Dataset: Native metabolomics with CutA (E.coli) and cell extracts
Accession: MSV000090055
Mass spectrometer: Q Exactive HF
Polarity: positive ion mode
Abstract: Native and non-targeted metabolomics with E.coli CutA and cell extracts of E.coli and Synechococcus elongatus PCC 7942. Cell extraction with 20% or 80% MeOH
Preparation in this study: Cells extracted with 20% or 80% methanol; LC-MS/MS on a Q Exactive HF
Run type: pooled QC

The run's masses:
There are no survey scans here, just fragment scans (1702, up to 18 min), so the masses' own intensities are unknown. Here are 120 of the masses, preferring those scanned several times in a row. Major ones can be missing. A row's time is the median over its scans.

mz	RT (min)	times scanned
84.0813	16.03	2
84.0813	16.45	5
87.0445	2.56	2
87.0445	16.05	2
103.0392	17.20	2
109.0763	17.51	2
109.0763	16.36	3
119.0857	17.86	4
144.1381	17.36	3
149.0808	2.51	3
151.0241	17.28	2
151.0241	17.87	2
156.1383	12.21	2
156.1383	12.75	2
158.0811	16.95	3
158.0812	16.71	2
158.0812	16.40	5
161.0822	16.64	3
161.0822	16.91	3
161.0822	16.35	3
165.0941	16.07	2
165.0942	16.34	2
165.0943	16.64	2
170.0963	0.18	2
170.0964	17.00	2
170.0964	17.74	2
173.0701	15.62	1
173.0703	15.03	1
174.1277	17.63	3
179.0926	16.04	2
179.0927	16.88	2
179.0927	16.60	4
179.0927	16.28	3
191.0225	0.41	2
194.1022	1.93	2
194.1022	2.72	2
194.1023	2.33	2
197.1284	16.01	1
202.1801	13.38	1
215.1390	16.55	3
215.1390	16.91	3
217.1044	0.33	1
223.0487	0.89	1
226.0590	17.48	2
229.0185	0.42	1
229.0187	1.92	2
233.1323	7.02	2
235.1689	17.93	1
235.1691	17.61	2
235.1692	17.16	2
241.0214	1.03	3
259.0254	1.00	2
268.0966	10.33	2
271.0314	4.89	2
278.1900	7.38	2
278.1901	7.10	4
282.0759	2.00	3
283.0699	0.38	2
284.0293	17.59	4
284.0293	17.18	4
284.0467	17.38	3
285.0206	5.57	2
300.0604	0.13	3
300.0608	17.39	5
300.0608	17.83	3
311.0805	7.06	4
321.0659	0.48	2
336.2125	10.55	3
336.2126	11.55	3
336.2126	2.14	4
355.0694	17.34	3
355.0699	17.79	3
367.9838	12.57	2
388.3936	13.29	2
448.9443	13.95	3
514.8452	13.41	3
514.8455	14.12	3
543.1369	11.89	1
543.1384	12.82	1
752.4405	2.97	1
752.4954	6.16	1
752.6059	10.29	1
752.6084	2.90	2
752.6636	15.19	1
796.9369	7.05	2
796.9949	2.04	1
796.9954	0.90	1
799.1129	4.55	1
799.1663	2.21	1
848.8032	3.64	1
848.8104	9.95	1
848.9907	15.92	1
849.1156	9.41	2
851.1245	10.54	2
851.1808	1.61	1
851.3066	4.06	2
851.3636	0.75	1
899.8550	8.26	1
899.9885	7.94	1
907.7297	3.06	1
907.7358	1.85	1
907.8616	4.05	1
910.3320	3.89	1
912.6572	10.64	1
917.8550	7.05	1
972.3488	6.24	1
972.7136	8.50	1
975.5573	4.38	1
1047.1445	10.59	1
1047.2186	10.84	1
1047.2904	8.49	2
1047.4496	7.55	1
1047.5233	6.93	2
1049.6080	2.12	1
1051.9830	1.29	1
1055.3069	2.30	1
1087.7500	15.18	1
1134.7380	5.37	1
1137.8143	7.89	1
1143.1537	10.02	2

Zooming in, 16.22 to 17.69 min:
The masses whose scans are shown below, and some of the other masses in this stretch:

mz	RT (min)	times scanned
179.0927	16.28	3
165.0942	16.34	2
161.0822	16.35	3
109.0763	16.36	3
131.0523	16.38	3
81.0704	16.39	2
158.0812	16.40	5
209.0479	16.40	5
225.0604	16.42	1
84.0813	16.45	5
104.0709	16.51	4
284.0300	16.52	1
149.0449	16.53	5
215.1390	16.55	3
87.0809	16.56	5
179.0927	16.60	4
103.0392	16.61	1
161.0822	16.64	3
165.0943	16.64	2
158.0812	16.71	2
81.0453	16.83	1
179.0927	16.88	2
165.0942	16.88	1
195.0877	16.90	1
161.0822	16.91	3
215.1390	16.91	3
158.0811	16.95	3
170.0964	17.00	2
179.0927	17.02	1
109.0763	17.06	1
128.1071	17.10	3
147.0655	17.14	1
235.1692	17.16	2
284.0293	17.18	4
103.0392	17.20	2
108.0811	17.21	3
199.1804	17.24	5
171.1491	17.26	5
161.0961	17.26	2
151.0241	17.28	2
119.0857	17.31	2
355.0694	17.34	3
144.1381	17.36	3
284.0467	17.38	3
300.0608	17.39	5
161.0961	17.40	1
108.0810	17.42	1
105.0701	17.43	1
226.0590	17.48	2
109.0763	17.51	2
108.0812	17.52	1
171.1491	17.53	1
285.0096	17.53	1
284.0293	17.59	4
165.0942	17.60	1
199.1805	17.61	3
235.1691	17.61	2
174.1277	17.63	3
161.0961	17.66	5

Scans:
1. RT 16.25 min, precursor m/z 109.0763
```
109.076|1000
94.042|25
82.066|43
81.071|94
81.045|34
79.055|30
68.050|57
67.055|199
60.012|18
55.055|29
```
C6H9N2+; most likely C6H8N2 as [M+H]+. No structure assigned.
Candidates for C6H8N2 [M+H]+, with the chance of each:
- 2,5-dimethylpyrazine, Cc1cnc(C)cn1 26%
- 2,6-dimethylpyrazine, Cc1cncc(C)n1 15%
- 2,3-dimethylpyrazine, Cc1nccnc1C 7%
- none of these 52%
Fragment ions:
- m/z 55.055 C4H7+ (C2H2N2 lost)
- m/z 67.055 C5H7+ (CH2N2 lost)
- m/z 68.050 C4H6N+ (C2H3N lost)
- m/z 81.045 C4H5N2+ (C2H4 lost)
- m/z 82.066 C5H8N+ (HCN lost)
- m/z 109.076 C6H9N2+ (precursor)

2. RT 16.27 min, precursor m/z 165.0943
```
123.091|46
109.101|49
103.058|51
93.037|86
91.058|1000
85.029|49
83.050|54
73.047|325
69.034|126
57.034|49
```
No formula scored well. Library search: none.

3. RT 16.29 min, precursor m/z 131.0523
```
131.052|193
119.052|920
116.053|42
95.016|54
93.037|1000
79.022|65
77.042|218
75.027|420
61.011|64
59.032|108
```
Ion formula probably C6H11OS+.
Fragment ions:
- m/z 61.011 C2H5S+ (C4H6O lost)
- m/z 75.027 C3H7S+ (C3H4O lost)
- m/z 77.042 C3H9S+ (C3H2O lost)
- m/z 79.022 C2H7OS+ (C4H4 lost)
- m/z 93.037 C3H9OS+ (C3H2 lost)
- m/z 131.052 C6H11OS+ (precursor)

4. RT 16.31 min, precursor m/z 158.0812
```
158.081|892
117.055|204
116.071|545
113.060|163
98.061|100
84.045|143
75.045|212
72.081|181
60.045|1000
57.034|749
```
C7H12NO3+; most likely C7H11NO3 as [M+H]+. No structure assigned.
Candidates for C7H11NO3 [M+H]+, with the chance of each:
- N,N-diacetylpropanamide, CCC(=O)N(C(C)=O)C(C)=O 49%
- none of these 51%
Fragment ions:
- m/z 57.034 C3H5O+ (C4H7NO2 lost)
- m/z 60.045 C2H6NO+ (C5H6O2 lost)
- m/z 72.081 C4H10N+ (C3H2O3 lost)
- m/z 75.045 C3H7O2+ (C4H5NO lost)
- m/z 84.045 C4H6NO+ (C3H6O2 lost)
- m/z 98.061 C5H8NO+ (C2H4O2 lost)
- m/z 113.060 C6H9O2+ (CH3NO lost)
- m/z 116.071 C5H10NO2+ (C2H2O lost)
- m/z 117.055 C5H9O3+ (C2H3N lost)
- m/z 158.081 C7H12NO3+ (precursor)

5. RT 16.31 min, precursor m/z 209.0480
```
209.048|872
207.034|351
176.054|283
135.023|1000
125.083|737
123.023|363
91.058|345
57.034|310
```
Reads as calcium adduct ion (CaC9H13O3+).

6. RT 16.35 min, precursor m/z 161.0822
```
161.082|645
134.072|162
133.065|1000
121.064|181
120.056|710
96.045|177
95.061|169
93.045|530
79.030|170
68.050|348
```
The ion is C8H9N4+.
Fragment ions:
- m/z 68.050 C4H6N+ (C4H3N3 lost)
- m/z 79.030 C4H3N2+ (C4H6N2 lost)
- m/z 93.045 C5H5N2+ (C3H4N2 lost)
- m/z 95.061 C5H7N2+ (C3H2N2 lost)
- m/z 120.056 C6H6N3+ (C2H3N lost)
- m/z 121.064 C6H7N3+•
- m/z 134.072 C7H8N3+ (HCN lost)
- m/z 161.082 C8H9N4+ (precursor)

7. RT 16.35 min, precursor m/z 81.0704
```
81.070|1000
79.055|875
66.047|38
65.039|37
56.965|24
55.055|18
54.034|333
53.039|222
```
Losses from the precursor: C2H4 to 53.039. Low-mass fragments fit 79.055 C6H7+. No formula scored well. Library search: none.

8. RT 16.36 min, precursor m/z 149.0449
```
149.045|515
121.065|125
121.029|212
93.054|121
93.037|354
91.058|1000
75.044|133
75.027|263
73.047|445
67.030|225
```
Losses from the precursor: C2H2O3 to 75.044. Low-mass fragments fit 93.054 C3H9O3+, 75.044 C3H7O2+. No formula scored well. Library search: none.

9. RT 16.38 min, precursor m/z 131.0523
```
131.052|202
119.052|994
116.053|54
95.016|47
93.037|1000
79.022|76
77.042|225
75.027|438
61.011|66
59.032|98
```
Ion formula probably C6H11OS+.
Fragment ions:
- m/z 61.011 C2H5S+ (C4H6O lost)
- m/z 75.027 C3H7S+ (C3H4O lost)
- m/z 77.042 C3H9S+ (C3H2O lost)
- m/z 79.022 C2H7OS+ (C4H4 lost)
- m/z 93.037 C3H9OS+ (C3H2 lost)
- m/z 131.052 C6H11OS+ (precursor)

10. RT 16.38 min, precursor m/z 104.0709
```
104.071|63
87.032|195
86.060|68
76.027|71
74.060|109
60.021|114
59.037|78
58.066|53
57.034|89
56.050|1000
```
C4H10NO2+; most likely C4H9NO2 as [M+H]+. No structure assigned.
Fragment ions:
- m/z 56.050 C3H6N+ (CH4O2 lost)
- m/z 57.034 C3H5O+ (CH5NO lost)
- m/z 58.066 C3H8N+ (CH2O2 lost)
- m/z 74.060 C3H8NO+ (CH2O lost)
- m/z 86.060 C4H8NO+ (H2O lost)
- m/z 104.071 C4H10NO2+ (precursor)

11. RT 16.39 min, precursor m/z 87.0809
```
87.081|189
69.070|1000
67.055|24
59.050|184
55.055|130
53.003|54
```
C5H11O+; most likely C5H10O as [M+H]+. No structure assigned.
Candidates for C5H10O [M+H]+, with the chance of each:
- Pentanal, CCCCC=O 20%
- Cyclopentanol, OC1CCCC1 6%
- 1-Penten-3-ol, C=CC(O)CC 5%
- Tetrahydropyran, C1CCOCC1 5%
- none of these 64%
Fragment ions:
- m/z 55.055 C4H7+ (CH4O lost)
- m/z 59.050 C3H7O+ (C2H4 lost)
- m/z 69.070 C5H9+ (H2O lost)
- m/z 87.081 C5H11O+ (precursor)

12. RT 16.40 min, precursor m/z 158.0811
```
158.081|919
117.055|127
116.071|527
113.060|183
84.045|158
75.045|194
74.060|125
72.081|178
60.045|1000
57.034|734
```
C7H12NO3+; most likely C7H11NO3 as [M+H]+. No structure assigned.
Candidates for C7H11NO3 [M+H]+, with the chance of each:
- N,N-diacetylpropanamide, CCC(=O)N(C(C)=O)C(C)=O 49%
- none of these 51%
Fragment ions:
- m/z 57.034 C3H5O+ (C4H7NO2 lost)
- m/z 60.045 C2H6NO+ (C5H6O2 lost)
- m/z 72.081 C4H10N+ (C3H2O3 lost)
- m/z 74.060 C3H8NO+ (C4H4O2 lost)
- m/z 75.045 C3H7O2+ (C4H5NO lost)
- m/z 84.045 C4H6NO+ (C3H6O2 lost)
- m/z 113.060 C6H9O2+ (CH3NO lost)
- m/z 116.071 C5H10NO2+ (C2H2O lost)
- m/z 117.055 C5H9O3+ (C2H3N lost)
- m/z 158.081 C7H12NO3+ (precursor)

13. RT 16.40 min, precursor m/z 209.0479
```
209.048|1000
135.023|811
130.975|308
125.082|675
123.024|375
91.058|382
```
Reads as siloxane background ion. This scan alone may not settle the call.

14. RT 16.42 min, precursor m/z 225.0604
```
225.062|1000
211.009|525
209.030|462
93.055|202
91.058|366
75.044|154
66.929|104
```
Low-mass fragments fit 93.055 C3H9O3+, 75.044 C3H7O2+. No formula scored well. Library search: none.

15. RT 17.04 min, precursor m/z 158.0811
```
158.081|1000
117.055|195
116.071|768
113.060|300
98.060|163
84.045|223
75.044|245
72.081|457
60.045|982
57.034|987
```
C7H12NO3+; most likely C7H11NO3 as [M+H]+. No structure assigned.
Candidates for C7H11NO3 [M+H]+, with the chance of each:
- N,N-diacetylpropanamide, CCC(=O)N(C(C)=O)C(C)=O 49%
- none of these 51%
Fragment ions:
- m/z 57.034 C3H5O+ (C4H7NO2 lost)
- m/z 60.045 C2H6NO+ (C5H6O2 lost)
- m/z 72.081 C4H10N+ (C3H2O3 lost)
- m/z 75.044 C3H7O2+ (C4H5NO lost)
- m/z 84.045 C4H6NO+ (C3H6O2 lost)
- m/z 98.060 C5H8NO+ (C2H4O2 lost)
- m/z 113.060 C6H9O2+ (CH3NO lost)
- m/z 116.071 C5H10NO2+ (C2H2O lost)
- m/z 117.055 C5H9O3+ (C2H3N lost)
- m/z 158.081 C7H12NO3+ (precursor)

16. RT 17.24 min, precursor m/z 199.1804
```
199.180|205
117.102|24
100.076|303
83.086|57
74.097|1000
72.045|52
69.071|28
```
C11H23N2O+; most likely C11H22N2O as [M+H]+. No structure assigned. Class: Organic carbonic acids and derivatives.
Candidates for C11H22N2O [M+H]+, with the chance of each:
- 3-cyclohexyl-1,1-diethylurea, CCN(CC)C(=O)NC1CCCCC1 20%
- none of these 80%
Fragment ions:
- m/z 72.045 C3H6NO+ (C8H17N lost)
- m/z 74.097 C4H12N+ (C7H11NO lost)
- m/z 83.086 C6H11+ (C5H12N2O lost)
- m/z 100.076 C5H10NO+ (C6H13N lost)
- m/z 199.180 C11H23N2O+ (precursor)

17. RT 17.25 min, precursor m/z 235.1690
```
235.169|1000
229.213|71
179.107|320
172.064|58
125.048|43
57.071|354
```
C15H23O2+; most likely C15H22O2 as [M+H]+. No structure assigned.
Candidates for C15H22O2 [M+H]+, with the chance of each:
- 3,5-Ditert-butyl-4-hydroxybenzaldehyde, CC(C)(C)c1cc(C=O)cc(C(C)(C)C)c1O 32%
- 3,5-Di-tert-butylsalicylaldehyde, CC(C)(C)c1cc(C=O)c(O)c(C(C)(C)C)c1 4%
- none of these 64%
Fragment ions:
- m/z 57.071 C4H9+ (C11H14O2 lost)
- m/z 179.107 C11H15O2+ (C4H8 lost)
- m/z 235.169 C15H23O2+ (precursor)

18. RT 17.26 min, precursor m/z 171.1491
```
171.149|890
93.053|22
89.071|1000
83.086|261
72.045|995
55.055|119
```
C9H19N2O+; most likely C9H18N2O as [M+H]+. No structure assigned.
Candidates for C9H18N2O [M+H]+, with the chance of each:
- 3-Cyclohexyl-1,1-dimethylurea, CN(C)C(=O)NC1CCCCC1 28%
- none of these 72%
Fragment ions:
- m/z 55.055 C4H7+ (C5H12N2O lost)
- m/z 72.045 C3H6NO+ (C6H13N lost)
- m/z 83.086 C6H11+ (C3H8N2O lost)
- m/z 89.071 C3H9N2O+ (C6H10 lost)
- m/z 171.149 C9H19N2O+ (precursor)

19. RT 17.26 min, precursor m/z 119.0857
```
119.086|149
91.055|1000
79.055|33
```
The ion is C9H11+.
Fragment ions:
- m/z 91.055 C7H7+ (C2H4 lost)
- m/z 119.086 C9H11+ (precursor)

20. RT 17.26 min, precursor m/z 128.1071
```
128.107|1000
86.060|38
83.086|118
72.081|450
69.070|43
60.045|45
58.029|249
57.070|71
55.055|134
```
The ion is C7H14NO+.
Fragment ions:
- m/z 55.055 C4H7+ (C3H7NO lost)
- m/z 57.070 C4H9+ (C3H5NO lost)
- m/z 58.029 C2H4NO+ (C5H10 lost)
- m/z 60.045 C2H6NO+ (C5H8 lost)
- m/z 69.070 C5H9+ (C2H5NO lost)
- m/z 72.081 C4H10N+ (C3H4O lost)
- m/z 83.086 C6H11+ (CH3NO lost)
- m/z 86.060 C4H8NO+ (C3H6 lost)
- m/z 128.107 C7H14NO+ (precursor)

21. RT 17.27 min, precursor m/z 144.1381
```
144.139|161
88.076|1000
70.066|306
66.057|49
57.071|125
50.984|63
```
C8H18NO+; most likely C8H17NO as [M+H]+. No structure assigned.
Fragment ions:
- m/z 57.071 C4H9+ (C4H9NO lost)
- m/z 70.066 C4H8N+ (C4H10O lost)
- m/z 88.076 C4H10NO+ (C4H8 lost)
- m/z 144.139 C8H18NO+ (precursor)

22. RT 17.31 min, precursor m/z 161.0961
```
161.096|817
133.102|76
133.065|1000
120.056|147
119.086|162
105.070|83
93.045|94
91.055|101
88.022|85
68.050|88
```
The ion is C11H13O+.
Candidates for C11H14O2 [M+H-H2O]+, with the chance of each:
- 3-(4-ethylphenyl)propanoic Acid, CCc1ccc(CCC(=O)O)cc1 12%
- Ethyl 3-phenylpropionate, CCOC(=O)CCc1ccccc1 6%
- none of these 82%
Fragment ions:
- m/z 91.055 C7H7+ (C4H6O lost)
- m/z 105.070 C8H9+ (C3H4O lost)
- m/z 119.086 C9H11+ (C2H2O lost)
- m/z 133.065 C9H9O+ (C2H4 lost)
- m/z 133.102 C10H13+ (CO lost)
- m/z 161.096 C11H13O+ (precursor)

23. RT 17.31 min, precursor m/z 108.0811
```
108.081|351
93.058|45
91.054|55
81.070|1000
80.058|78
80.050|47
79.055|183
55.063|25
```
The ion is C7H10N+.
Fragment ions:
- m/z 79.055 C6H7+ (CH3N lost)
- m/z 80.050 C5H6N+ (C2H4 lost)
- m/z 81.070 C6H9+ (HCN lost)
- m/z 91.054 C7H7+ (NH3 lost)
- m/z 108.081 C7H10N+ (precursor)

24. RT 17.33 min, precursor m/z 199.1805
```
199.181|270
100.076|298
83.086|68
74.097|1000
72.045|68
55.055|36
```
C11H23N2O+; most likely C11H22N2O as [M+H]+. No structure assigned. Class: Organic carbonic acids and derivatives.
Candidates for C11H22N2O [M+H]+, with the chance of each:
- 3-cyclohexyl-1,1-diethylurea, CCN(CC)C(=O)NC1CCCCC1 20%
- none of these 80%
Fragment ions:
- m/z 72.045 C3H6NO+ (C8H17N lost)
- m/z 74.097 C4H12N+ (C7H11NO lost)
- m/z 83.086 C6H11+ (C5H12N2O lost)
- m/z 100.076 C5H10NO+ (C6H13N lost)
- m/z 199.181 C11H23N2O+ (precursor)

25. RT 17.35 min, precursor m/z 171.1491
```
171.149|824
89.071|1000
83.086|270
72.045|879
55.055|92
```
C9H19N2O+; most likely C9H18N2O as [M+H]+. No structure assigned.
Candidates for C9H18N2O [M+H]+, with the chance of each:
- 3-Cyclohexyl-1,1-dimethylurea, CN(C)C(=O)NC1CCCCC1 28%
- none of these 72%
Fragment ions:
- m/z 55.055 C4H7+ (C5H12N2O lost)
- m/z 72.045 C3H6NO+ (C6H13N lost)
- m/z 83.086 C6H11+ (C3H8N2O lost)
- m/z 89.071 C3H9N2O+ (C6H10 lost)
- m/z 171.149 C9H19N2O+ (precursor)

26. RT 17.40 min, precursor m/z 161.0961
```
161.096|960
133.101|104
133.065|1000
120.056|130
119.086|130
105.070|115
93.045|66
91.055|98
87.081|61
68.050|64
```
The ion is C11H13O+.
Fragment ions:
- m/z 91.055 C7H7+ (C4H6O lost)
- m/z 105.070 C8H9+ (C3H4O lost)
- m/z 119.086 C9H11+ (C2H2O lost)
- m/z 133.065 C9H9O+ (C2H4 lost)
- m/z 133.101 C10H13+ (CO lost)
- m/z 161.096 C11H13O+ (precursor)

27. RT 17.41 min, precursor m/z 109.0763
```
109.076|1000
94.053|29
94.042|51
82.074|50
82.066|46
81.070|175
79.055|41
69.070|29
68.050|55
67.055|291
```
C6H9N2+; most likely C6H8N2 as [M+H]+. No structure assigned.
Candidates for C6H8N2 [M+H]+, with the chance of each:
- 2,5-dimethylpyrazine, Cc1cnc(C)cn1 17%
- 2,6-dimethylpyrazine, Cc1cncc(C)n1 15%
- 2,3-dimethylpyrazine, Cc1nccnc1C 7%
- none of these 61%
Fragment ions:
- m/z 67.055 C5H7+ (CH2N2 lost)
- m/z 68.050 C4H6N+ (C2H3N lost)
- m/z 69.070 C5H9+ (CN2 lost)
- m/z 82.066 C5H8N+ (HCN lost)
- m/z 109.076 C6H9N2+ (precursor)

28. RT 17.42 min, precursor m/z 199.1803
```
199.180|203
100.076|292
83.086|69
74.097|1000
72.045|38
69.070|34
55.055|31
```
C11H23N2O+; most likely C11H22N2O as [M+H]+. No structure assigned. Class: Organic carbonic acids and derivatives.
Candidates for C11H22N2O [M+H]+, with the chance of each:
- 3-cyclohexyl-1,1-diethylurea, CCN(CC)C(=O)NC1CCCCC1 20%
- none of these 80%
Fragment ions:
- m/z 74.097 C4H12N+ (C7H11NO lost)
- m/z 83.086 C6H11+ (C5H12N2O lost)
- m/z 100.076 C5H10NO+ (C6H13N lost)
- m/z 199.180 C11H23N2O+ (precursor)

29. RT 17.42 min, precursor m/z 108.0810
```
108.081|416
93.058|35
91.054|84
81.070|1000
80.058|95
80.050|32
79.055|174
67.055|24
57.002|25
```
The ion is C7H10N+.
Fragment ions:
- m/z 79.055 C6H7+ (CH3N lost)
- m/z 81.070 C6H9+ (HCN lost)
- m/z 91.054 C7H7+ (NH3 lost)
- m/z 108.081 C7H10N+ (precursor)

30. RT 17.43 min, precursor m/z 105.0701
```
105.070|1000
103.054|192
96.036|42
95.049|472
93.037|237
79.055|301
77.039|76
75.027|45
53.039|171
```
The ion is C8H9+.

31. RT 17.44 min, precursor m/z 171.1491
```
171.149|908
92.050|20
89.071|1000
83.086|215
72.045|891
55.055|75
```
C9H19N2O+; most likely C9H18N2O as [M+H]+. No structure assigned.
Candidates for C9H18N2O [M+H]+, with the chance of each:
- 3-Cyclohexyl-1,1-dimethylurea, CN(C)C(=O)NC1CCCCC1 28%
- none of these 72%
Fragment ions:
- m/z 55.055 C4H7+ (C5H12N2O lost)
- m/z 72.045 C3H6NO+ (C6H13N lost)
- m/z 83.086 C6H11+ (C3H8N2O lost)
- m/z 89.071 C3H9N2O+ (C6H10 lost)
- m/z 171.149 C9H19N2O+ (precursor)

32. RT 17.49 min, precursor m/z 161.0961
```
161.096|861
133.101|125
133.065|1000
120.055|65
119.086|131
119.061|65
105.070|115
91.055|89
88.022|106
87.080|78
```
The ion is C11H13O+.
Fragment ions:
- m/z 91.055 C7H7+ (C4H6O lost)
- m/z 105.070 C8H9+ (C3H4O lost)
- m/z 119.086 C9H11+ (C2H2O lost)
- m/z 133.065 C9H9O+ (C2H4 lost)
- m/z 133.101 C10H13+ (CO lost)
- m/z 161.096 C11H13O+ (precursor)

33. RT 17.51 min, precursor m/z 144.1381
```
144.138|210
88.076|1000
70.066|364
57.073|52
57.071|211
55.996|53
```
C8H18NO+; most likely C8H17NO as [M+H]+. No structure assigned.
Fragment ions:
- m/z 57.071 C4H9+ (C4H9NO lost)
- m/z 70.066 C4H8N+ (C4H10O lost)
- m/z 88.076 C4H10NO+ (C4H8 lost)
- m/z 144.138 C8H18NO+ (precursor)

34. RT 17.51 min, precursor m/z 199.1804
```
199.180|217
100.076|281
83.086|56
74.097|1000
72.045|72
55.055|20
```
C11H23N2O+; most likely C11H22N2O as [M+H]+. No structure assigned. Class: Organic carbonic acids and derivatives.
Candidates for C11H22N2O [M+H]+, with the chance of each:
- 3-cyclohexyl-1,1-diethylurea, CCN(CC)C(=O)NC1CCCCC1 20%
- none of these 80%
Fragment ions:
- m/z 72.045 C3H6NO+ (C8H17N lost)
- m/z 74.097 C4H12N+ (C7H11NO lost)
- m/z 83.086 C6H11+ (C5H12N2O lost)
- m/z 100.076 C5H10NO+ (C6H13N lost)
- m/z 199.180 C11H23N2O+ (precursor)

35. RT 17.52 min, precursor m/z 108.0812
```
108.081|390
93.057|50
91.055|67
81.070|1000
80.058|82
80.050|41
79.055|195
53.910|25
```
The ion is C7H10N+.
Fragment ions:
- m/z 79.055 C6H7+ (CH3N lost)
- m/z 80.050 C5H6N+ (C2H4 lost)
- m/z 81.070 C6H9+ (HCN lost)
- m/z 91.055 C7H7+ (NH3 lost)
- m/z 108.081 C7H10N+ (precursor)

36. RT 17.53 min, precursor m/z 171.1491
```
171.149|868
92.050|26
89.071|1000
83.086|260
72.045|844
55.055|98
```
C9H19N2O+; most likely C9H18N2O as [M+H]+. No structure assigned.
Candidates for C9H18N2O [M+H]+, with the chance of each:
- 3-Cyclohexyl-1,1-dimethylurea, CN(C)C(=O)NC1CCCCC1 28%
- none of these 72%
Fragment ions:
- m/z 55.055 C4H7+ (C5H12N2O lost)
- m/z 72.045 C3H6NO+ (C6H13N lost)
- m/z 83.086 C6H11+ (C3H8N2O lost)
- m/z 89.071 C3H9N2O+ (C6H10 lost)
- m/z 171.149 C9H19N2O+ (precursor)

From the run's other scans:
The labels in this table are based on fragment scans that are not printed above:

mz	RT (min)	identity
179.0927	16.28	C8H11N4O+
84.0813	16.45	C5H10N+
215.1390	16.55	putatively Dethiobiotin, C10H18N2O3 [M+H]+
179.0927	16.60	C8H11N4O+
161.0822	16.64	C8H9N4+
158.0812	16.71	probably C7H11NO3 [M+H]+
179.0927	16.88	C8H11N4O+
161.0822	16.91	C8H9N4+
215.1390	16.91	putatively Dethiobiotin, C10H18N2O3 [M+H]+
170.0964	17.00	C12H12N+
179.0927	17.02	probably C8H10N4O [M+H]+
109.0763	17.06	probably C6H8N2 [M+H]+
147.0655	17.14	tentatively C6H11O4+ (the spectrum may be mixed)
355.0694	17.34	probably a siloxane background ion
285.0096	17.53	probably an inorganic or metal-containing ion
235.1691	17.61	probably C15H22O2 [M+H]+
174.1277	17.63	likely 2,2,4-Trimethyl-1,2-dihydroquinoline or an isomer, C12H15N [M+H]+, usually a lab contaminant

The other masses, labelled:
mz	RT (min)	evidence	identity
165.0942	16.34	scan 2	unknown
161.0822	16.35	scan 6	C8H9N4+
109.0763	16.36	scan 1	probably C6H8N2 [M+H]+
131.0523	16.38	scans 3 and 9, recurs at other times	tentatively C6H11OS+ (perhaps background, or a peak's tail)
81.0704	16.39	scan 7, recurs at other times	unknown (perhaps background, or a peak's tail)
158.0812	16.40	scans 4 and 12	probably C7H11NO3 [M+H]+
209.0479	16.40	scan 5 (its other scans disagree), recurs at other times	probably a calcium adduct ion (perhaps background, or a peak's tail)
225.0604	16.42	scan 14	unknown
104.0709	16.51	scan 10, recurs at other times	probably C4H9NO2 [M+H]+ (perhaps background, or a peak's tail)
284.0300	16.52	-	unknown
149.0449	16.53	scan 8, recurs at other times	unknown (perhaps background, or a peak's tail)
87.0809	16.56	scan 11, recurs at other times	probably C5H10O [M+H]+ (perhaps background, or a peak's tail)
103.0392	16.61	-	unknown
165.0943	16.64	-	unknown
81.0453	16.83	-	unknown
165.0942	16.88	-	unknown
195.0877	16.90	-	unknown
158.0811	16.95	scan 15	probably C7H11NO3 [M+H]+
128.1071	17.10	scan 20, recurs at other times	C7H14NO+ (perhaps background, or a peak's tail)
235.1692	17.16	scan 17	probably C15H22O2 [M+H]+
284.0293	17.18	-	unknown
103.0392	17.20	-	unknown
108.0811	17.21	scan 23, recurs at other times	C7H10N+ (perhaps background, or a peak's tail)
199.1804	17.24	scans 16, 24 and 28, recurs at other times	probably C11H22N2O [M+H]+ (perhaps background, or a peak's tail)
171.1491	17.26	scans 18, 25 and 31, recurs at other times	probably C9H18N2O [M+H]+ (perhaps background, or a peak's tail)
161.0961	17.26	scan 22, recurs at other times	C11H13O+ (perhaps background, or a peak's tail)
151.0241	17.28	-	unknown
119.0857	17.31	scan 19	C9H11+
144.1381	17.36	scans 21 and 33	probably C8H17NO [M+H]+
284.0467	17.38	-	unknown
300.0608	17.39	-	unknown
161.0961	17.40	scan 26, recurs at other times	C11H13O+ (perhaps background, or a peak's tail)
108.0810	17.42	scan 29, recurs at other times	C7H10N+ (perhaps background, or a peak's tail)
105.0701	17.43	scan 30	probably C8H9+
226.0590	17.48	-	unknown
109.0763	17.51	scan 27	probably C6H8N2 [M+H]+
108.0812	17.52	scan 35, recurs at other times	C7H10N+ (perhaps background, or a peak's tail)
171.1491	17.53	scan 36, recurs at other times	probably C9H18N2O [M+H]+ (perhaps background, or a peak's tail)
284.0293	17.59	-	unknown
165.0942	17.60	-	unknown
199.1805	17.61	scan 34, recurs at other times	probably C11H22N2O [M+H]+ (perhaps background, or a peak's tail)
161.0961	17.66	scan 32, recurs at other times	C11H13O+ (perhaps background, or a peak's tail)